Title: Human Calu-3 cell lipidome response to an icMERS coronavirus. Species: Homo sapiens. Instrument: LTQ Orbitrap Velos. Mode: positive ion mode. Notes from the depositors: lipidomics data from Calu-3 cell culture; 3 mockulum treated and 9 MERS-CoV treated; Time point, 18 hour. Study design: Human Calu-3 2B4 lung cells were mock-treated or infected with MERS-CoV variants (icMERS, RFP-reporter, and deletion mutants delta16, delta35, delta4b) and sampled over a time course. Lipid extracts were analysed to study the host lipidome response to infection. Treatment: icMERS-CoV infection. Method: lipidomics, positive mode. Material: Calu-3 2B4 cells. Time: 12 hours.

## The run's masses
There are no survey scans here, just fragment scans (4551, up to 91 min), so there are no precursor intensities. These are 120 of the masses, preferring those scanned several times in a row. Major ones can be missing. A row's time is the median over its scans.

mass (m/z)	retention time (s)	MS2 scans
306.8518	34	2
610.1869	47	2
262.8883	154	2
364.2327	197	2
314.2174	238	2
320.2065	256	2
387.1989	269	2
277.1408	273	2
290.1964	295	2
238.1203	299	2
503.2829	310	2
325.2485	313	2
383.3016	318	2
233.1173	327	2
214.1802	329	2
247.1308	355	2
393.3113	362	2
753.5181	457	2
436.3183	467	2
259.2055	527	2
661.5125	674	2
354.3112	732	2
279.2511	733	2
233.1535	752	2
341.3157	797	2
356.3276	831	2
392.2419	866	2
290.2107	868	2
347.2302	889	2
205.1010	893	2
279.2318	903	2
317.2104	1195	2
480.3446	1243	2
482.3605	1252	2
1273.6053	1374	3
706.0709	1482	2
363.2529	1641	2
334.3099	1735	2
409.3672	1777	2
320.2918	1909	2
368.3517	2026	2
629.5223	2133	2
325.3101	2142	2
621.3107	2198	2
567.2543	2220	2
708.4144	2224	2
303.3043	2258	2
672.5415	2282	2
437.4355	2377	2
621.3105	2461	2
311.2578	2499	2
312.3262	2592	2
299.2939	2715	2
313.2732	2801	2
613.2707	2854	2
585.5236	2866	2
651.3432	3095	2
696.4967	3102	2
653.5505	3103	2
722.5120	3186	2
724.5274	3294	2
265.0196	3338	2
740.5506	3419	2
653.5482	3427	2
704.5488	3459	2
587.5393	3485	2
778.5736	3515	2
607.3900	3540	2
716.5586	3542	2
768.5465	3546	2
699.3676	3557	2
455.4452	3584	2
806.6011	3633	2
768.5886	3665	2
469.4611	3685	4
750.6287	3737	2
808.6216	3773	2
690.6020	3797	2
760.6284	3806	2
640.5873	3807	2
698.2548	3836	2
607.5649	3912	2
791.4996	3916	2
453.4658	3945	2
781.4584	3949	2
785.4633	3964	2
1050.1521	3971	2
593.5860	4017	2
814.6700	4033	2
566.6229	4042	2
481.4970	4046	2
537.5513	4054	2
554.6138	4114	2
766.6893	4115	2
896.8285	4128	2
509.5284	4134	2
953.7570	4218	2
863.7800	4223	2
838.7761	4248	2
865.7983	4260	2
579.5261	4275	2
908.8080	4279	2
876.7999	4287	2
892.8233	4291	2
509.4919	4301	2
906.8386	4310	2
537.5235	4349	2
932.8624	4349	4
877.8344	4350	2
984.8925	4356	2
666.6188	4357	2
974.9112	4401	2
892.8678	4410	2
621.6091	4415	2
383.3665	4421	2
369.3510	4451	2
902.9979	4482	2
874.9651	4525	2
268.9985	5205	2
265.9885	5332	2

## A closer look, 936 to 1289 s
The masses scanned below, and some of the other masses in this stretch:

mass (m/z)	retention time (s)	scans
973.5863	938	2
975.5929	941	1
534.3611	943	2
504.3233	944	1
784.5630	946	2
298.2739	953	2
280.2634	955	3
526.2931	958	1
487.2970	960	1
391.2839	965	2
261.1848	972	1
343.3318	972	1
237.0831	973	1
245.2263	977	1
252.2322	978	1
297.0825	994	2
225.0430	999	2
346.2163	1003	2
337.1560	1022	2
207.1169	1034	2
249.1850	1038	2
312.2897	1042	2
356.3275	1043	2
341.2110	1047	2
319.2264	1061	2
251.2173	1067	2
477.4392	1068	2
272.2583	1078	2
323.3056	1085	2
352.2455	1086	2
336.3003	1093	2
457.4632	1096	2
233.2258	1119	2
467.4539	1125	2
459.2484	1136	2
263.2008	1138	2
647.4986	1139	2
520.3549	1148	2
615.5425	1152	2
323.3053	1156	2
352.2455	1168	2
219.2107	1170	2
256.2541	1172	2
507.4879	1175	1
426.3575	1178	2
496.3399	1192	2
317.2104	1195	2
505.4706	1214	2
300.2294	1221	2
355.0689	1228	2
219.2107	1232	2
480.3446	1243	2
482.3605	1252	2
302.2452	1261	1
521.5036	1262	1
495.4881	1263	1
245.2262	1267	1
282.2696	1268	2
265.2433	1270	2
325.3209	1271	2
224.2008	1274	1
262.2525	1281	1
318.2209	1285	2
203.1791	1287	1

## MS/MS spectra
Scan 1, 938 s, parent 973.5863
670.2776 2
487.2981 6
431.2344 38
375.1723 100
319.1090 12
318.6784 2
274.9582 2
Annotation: Ion formula probably C58H87O8P2+. Confidence 0.83.

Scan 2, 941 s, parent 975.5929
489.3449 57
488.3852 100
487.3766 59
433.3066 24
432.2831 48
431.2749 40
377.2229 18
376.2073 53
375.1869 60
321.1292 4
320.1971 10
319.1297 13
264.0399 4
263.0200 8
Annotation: Ion formula probably C58H87O8P2+. What was isolated is the M+2 isotope of that ion. Confidence 0.74.

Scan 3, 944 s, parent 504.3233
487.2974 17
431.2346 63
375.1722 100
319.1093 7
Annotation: Mass differences fit NH3 to 487.2974. Ion formula probably C29H47NO4P+. Confidence 0.59.
Structure candidates for C29H43O4P [M+NH4]+, most likely first: 0.47 CC(C)(C)c1cc2c(c(C(C)(C)C)c1)OP(=O)(O)Oc1c(cc(C(C)(C)C)cc1C(C)(C)C)C2; 0.53 not listed

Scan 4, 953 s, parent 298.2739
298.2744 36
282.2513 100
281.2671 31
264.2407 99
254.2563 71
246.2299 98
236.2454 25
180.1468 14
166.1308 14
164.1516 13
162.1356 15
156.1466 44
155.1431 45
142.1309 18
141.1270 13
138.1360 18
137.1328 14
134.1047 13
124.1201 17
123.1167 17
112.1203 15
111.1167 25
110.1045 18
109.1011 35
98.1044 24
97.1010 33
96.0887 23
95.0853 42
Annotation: Ion formula probably C18H36NO2+. Some main peaks are unassigned, so the spectrum may be mixed.

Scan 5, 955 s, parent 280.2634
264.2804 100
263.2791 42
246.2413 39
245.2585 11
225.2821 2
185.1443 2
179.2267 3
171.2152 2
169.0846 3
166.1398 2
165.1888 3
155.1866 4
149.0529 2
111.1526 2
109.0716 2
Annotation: Ion formula probably C18H34NO+. Some main peaks are unassigned, so the spectrum may be mixed.

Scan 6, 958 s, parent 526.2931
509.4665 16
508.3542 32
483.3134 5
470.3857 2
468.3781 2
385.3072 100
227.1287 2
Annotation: Ion formula C27H45NO7P+; adduct and structure open. A better scan would help confirm this.

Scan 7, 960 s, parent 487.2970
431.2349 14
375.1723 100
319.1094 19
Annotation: Mass differences fit C4H8 to 431.2349. [M+H]+ of C29H43O4P; best candidate, uncertain: CC(C)(C)c1cc2c(c(C(C)(C)C)c1)OP(=O)(O)Oc1c(cc(C(C)(C)C)cc1C(C)(C)C)C2. Confidence 0.54.
Structure candidates for C29H43O4P [M+H]+, most likely first: 0.54 CC(C)(C)c1cc2c(c(C(C)(C)C)c1)OP(=O)(O)Oc1c(cc(C(C)(C)C)cc1C(C)(C)C)C2; 0.04 CC(C)(C)c1ccc2c(C(C)(C)C)c1Cc1c(C(C)(C)C)ccc(c1C(C)(C)C)OP(=O)(O)O2; 0.04 COP1(=O)Oc2c(cc(C(C)(C)C)cc2C(C)(C)C)-c2cc(C(C)(C)C)cc(C(C)(C)C)c2O1; 0.04 CC(C)(C)c1cc2c(c(C(C)(C)C)c1)Cc1c(cc(C(C)(C)C)cc1C(C)(C)C)OP(=O)(O)O2; 0.34 not listed

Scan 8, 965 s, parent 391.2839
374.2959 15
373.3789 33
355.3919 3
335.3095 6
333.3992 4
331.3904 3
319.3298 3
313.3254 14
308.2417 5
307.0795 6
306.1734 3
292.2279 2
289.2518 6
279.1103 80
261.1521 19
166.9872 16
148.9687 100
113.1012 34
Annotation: Ion formula probably C24H39O4+. Some main peaks are unassigned, so the spectrum may be mixed.

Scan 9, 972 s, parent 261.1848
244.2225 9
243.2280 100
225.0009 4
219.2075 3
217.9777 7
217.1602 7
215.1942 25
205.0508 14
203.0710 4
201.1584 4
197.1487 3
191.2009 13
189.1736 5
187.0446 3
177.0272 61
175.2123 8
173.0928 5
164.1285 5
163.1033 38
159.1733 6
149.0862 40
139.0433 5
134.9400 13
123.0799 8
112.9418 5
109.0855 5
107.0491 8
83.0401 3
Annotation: Ion formula probably C17H25O2+. A better scan would help confirm this. Some main peaks are unassigned, so the spectrum may be mixed.

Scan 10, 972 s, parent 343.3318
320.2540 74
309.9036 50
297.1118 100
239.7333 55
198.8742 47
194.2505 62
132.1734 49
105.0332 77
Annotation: Ion formula probably C20H43N2O2+.

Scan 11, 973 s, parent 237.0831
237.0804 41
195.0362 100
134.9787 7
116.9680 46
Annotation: Reads as inorganic or metal-containing ion. Confidence 0.93.

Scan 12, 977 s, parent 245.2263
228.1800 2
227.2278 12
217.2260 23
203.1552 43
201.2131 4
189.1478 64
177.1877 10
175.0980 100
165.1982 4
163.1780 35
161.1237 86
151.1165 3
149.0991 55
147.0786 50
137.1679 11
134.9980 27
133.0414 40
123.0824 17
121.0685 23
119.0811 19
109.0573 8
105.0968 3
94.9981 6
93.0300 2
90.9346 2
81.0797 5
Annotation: Ion formula C18H29+; adduct and structure open. A better scan would help confirm this. Some main peaks are unassigned, so the spectrum may be mixed.

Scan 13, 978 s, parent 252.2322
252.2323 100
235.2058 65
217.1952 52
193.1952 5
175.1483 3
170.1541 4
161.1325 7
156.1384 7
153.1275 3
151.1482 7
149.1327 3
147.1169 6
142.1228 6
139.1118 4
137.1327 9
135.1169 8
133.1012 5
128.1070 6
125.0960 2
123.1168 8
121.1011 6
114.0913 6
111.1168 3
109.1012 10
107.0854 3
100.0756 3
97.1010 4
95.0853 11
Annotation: Mass differences fit NH3 to 235.2058, H2O + NH3 to 217.1952. Likely formula C16H29NO ([M+H]+, ion C16H30NO+). Confidence 0.85. Class: Fatty Acyls.

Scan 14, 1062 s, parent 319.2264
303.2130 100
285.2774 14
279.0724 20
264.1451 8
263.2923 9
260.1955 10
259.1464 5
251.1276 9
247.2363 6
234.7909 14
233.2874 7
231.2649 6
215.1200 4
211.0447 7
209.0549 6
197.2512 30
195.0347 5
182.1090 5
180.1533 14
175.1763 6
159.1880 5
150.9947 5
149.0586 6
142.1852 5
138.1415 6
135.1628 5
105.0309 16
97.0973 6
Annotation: Ion formula probably C20H31O3+. Some main peaks are unassigned, so the spectrum may be mixed.

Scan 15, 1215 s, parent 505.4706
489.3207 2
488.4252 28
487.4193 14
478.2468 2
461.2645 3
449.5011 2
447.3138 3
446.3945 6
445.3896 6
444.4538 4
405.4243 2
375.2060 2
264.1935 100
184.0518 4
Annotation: Ion formula probably C30H62N2NaO2+. This ion alone may not settle the call. Confidence 0.63.

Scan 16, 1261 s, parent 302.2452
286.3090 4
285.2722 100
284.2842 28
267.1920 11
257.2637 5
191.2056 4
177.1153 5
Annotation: Ion formula C18H33NNaO+; adduct and structure open. This ion alone may not settle the call.

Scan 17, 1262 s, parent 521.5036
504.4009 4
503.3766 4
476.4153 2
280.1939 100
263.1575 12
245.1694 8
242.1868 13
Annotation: Candidate ion formulas, none certain: C33H65N2O2+ 0.12. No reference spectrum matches.

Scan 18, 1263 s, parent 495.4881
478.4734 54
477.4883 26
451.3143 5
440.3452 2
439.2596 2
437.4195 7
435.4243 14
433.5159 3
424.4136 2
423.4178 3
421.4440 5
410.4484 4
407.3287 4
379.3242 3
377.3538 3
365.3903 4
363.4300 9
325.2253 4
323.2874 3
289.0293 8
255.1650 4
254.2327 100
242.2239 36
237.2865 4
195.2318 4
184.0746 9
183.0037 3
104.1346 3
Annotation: Ion formula probably C31H63N2O2+. A better scan would help confirm this.

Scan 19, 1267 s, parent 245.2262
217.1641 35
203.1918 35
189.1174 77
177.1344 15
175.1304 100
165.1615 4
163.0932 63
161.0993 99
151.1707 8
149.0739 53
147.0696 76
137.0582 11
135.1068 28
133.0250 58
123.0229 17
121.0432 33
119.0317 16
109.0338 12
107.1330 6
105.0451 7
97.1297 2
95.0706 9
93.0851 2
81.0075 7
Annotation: Ion formula probably C18H29+. This ion alone may not settle the call. Some main peaks are unassigned, so the spectrum may be mixed.

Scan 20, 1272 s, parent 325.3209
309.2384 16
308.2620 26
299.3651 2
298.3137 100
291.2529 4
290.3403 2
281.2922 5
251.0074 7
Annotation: Ion formula C20H41N2O+; adduct and structure open. A better scan would help confirm this. Some main peaks are unassigned, so the spectrum may be mixed.

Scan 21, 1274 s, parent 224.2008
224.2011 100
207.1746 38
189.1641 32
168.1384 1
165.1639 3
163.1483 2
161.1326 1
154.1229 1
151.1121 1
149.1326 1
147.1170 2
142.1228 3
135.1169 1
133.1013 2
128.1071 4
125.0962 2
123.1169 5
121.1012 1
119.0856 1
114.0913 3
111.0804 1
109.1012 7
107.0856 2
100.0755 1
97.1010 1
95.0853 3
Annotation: Mass differences fit NH3 to 207.1746, H2O + NH3 to 189.1641. Tentatively the lipid FA 14:2 amide (C14H25NO, [M+H]+). Confidence 0.75.

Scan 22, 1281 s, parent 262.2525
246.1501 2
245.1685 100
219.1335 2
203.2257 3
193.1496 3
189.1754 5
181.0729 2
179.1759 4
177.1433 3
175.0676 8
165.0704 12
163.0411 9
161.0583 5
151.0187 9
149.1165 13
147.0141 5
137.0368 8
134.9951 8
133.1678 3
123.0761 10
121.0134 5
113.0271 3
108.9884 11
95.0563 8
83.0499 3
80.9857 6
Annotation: Ion formula C18H32N+; adduct and structure open. A better scan would help confirm this. Some main peaks are unassigned, so the spectrum may be mixed.

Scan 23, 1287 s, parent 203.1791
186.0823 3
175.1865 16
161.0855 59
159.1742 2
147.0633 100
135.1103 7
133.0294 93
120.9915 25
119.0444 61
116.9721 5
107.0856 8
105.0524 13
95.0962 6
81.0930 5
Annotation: Ion formula C15H23+; adduct and structure open. A better scan would help confirm this. Some main peaks are unassigned, so the spectrum may be mixed.

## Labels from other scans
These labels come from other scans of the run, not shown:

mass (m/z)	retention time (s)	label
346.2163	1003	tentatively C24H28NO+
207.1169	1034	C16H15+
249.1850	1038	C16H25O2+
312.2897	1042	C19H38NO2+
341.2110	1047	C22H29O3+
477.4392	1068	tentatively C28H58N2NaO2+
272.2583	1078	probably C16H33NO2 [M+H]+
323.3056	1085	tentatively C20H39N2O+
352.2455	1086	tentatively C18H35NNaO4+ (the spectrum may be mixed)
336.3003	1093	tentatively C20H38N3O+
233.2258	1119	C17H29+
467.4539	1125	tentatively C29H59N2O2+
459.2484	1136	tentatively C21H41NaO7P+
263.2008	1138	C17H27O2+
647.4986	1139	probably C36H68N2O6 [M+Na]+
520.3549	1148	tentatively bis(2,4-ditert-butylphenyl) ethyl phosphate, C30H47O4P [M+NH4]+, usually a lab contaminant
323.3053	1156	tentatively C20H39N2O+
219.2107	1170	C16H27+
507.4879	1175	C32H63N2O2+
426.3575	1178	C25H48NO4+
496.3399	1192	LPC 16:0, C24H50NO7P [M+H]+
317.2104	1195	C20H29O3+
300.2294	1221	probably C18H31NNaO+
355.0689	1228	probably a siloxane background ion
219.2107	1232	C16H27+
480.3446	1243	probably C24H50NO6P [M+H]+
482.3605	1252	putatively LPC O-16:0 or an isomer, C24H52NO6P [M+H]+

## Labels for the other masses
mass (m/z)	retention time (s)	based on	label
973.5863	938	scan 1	tentatively C58H87O8P2+
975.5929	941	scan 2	perhaps an isotope peak of C58H87O8P2+
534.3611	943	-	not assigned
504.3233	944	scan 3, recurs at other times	tentatively C29H47NO4P+ (perhaps background, or a peak's tail)
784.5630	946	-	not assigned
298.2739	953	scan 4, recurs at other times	tentatively C18H36NO2+ (the spectrum may be mixed) (perhaps background, or a peak's tail)
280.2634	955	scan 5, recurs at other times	tentatively C18H34NO+ (the spectrum may be mixed) (perhaps background, or a peak's tail)
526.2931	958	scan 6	probably C27H45NO7P+
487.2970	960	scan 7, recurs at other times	tentatively CC(C)(C)c1cc2c(c(C(C)(C)C)c1)OP(=O)(O)Oc1c(cc(C(C)(C)C)cc1C(C)(C)C)C2, C29H43O4P [M+H]+, usually a lab contaminant (perhaps background, or a peak's tail)
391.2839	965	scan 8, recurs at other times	tentatively C24H39O4+ (the spectrum may be mixed) (perhaps background, or a peak's tail)
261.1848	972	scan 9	tentatively C17H25O2+ (the spectrum may be mixed)
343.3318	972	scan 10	tentatively C20H43N2O2+
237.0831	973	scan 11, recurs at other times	probably an inorganic or metal-containing ion (perhaps background, or a peak's tail)
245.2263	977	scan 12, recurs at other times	probably C18H29+ (the spectrum may be mixed) (perhaps background, or a peak's tail)
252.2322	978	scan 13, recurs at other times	probably C16H29NO [M+H]+ (perhaps background, or a peak's tail)
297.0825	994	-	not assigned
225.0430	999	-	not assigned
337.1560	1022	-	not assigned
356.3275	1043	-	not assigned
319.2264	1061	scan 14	tentatively C20H31O3+ (the spectrum may be mixed)
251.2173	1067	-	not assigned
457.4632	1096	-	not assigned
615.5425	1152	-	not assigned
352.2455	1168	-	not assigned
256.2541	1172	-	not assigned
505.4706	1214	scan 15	tentatively C30H62N2NaO2+
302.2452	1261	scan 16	probably C18H33NNaO+
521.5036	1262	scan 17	not assigned
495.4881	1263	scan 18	tentatively C31H63N2O2+
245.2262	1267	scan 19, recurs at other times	tentatively C18H29+ (the spectrum may be mixed) (perhaps background, or a peak's tail)
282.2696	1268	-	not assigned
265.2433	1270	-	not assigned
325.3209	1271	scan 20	probably C20H41N2O+ (the spectrum may be mixed)
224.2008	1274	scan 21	tentatively FA 14:2 amide, C14H25NO [M+H]+
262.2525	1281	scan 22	probably C18H32N+ (the spectrum may be mixed)
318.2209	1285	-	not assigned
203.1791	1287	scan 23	probably C15H23+ (the spectrum may be mixed)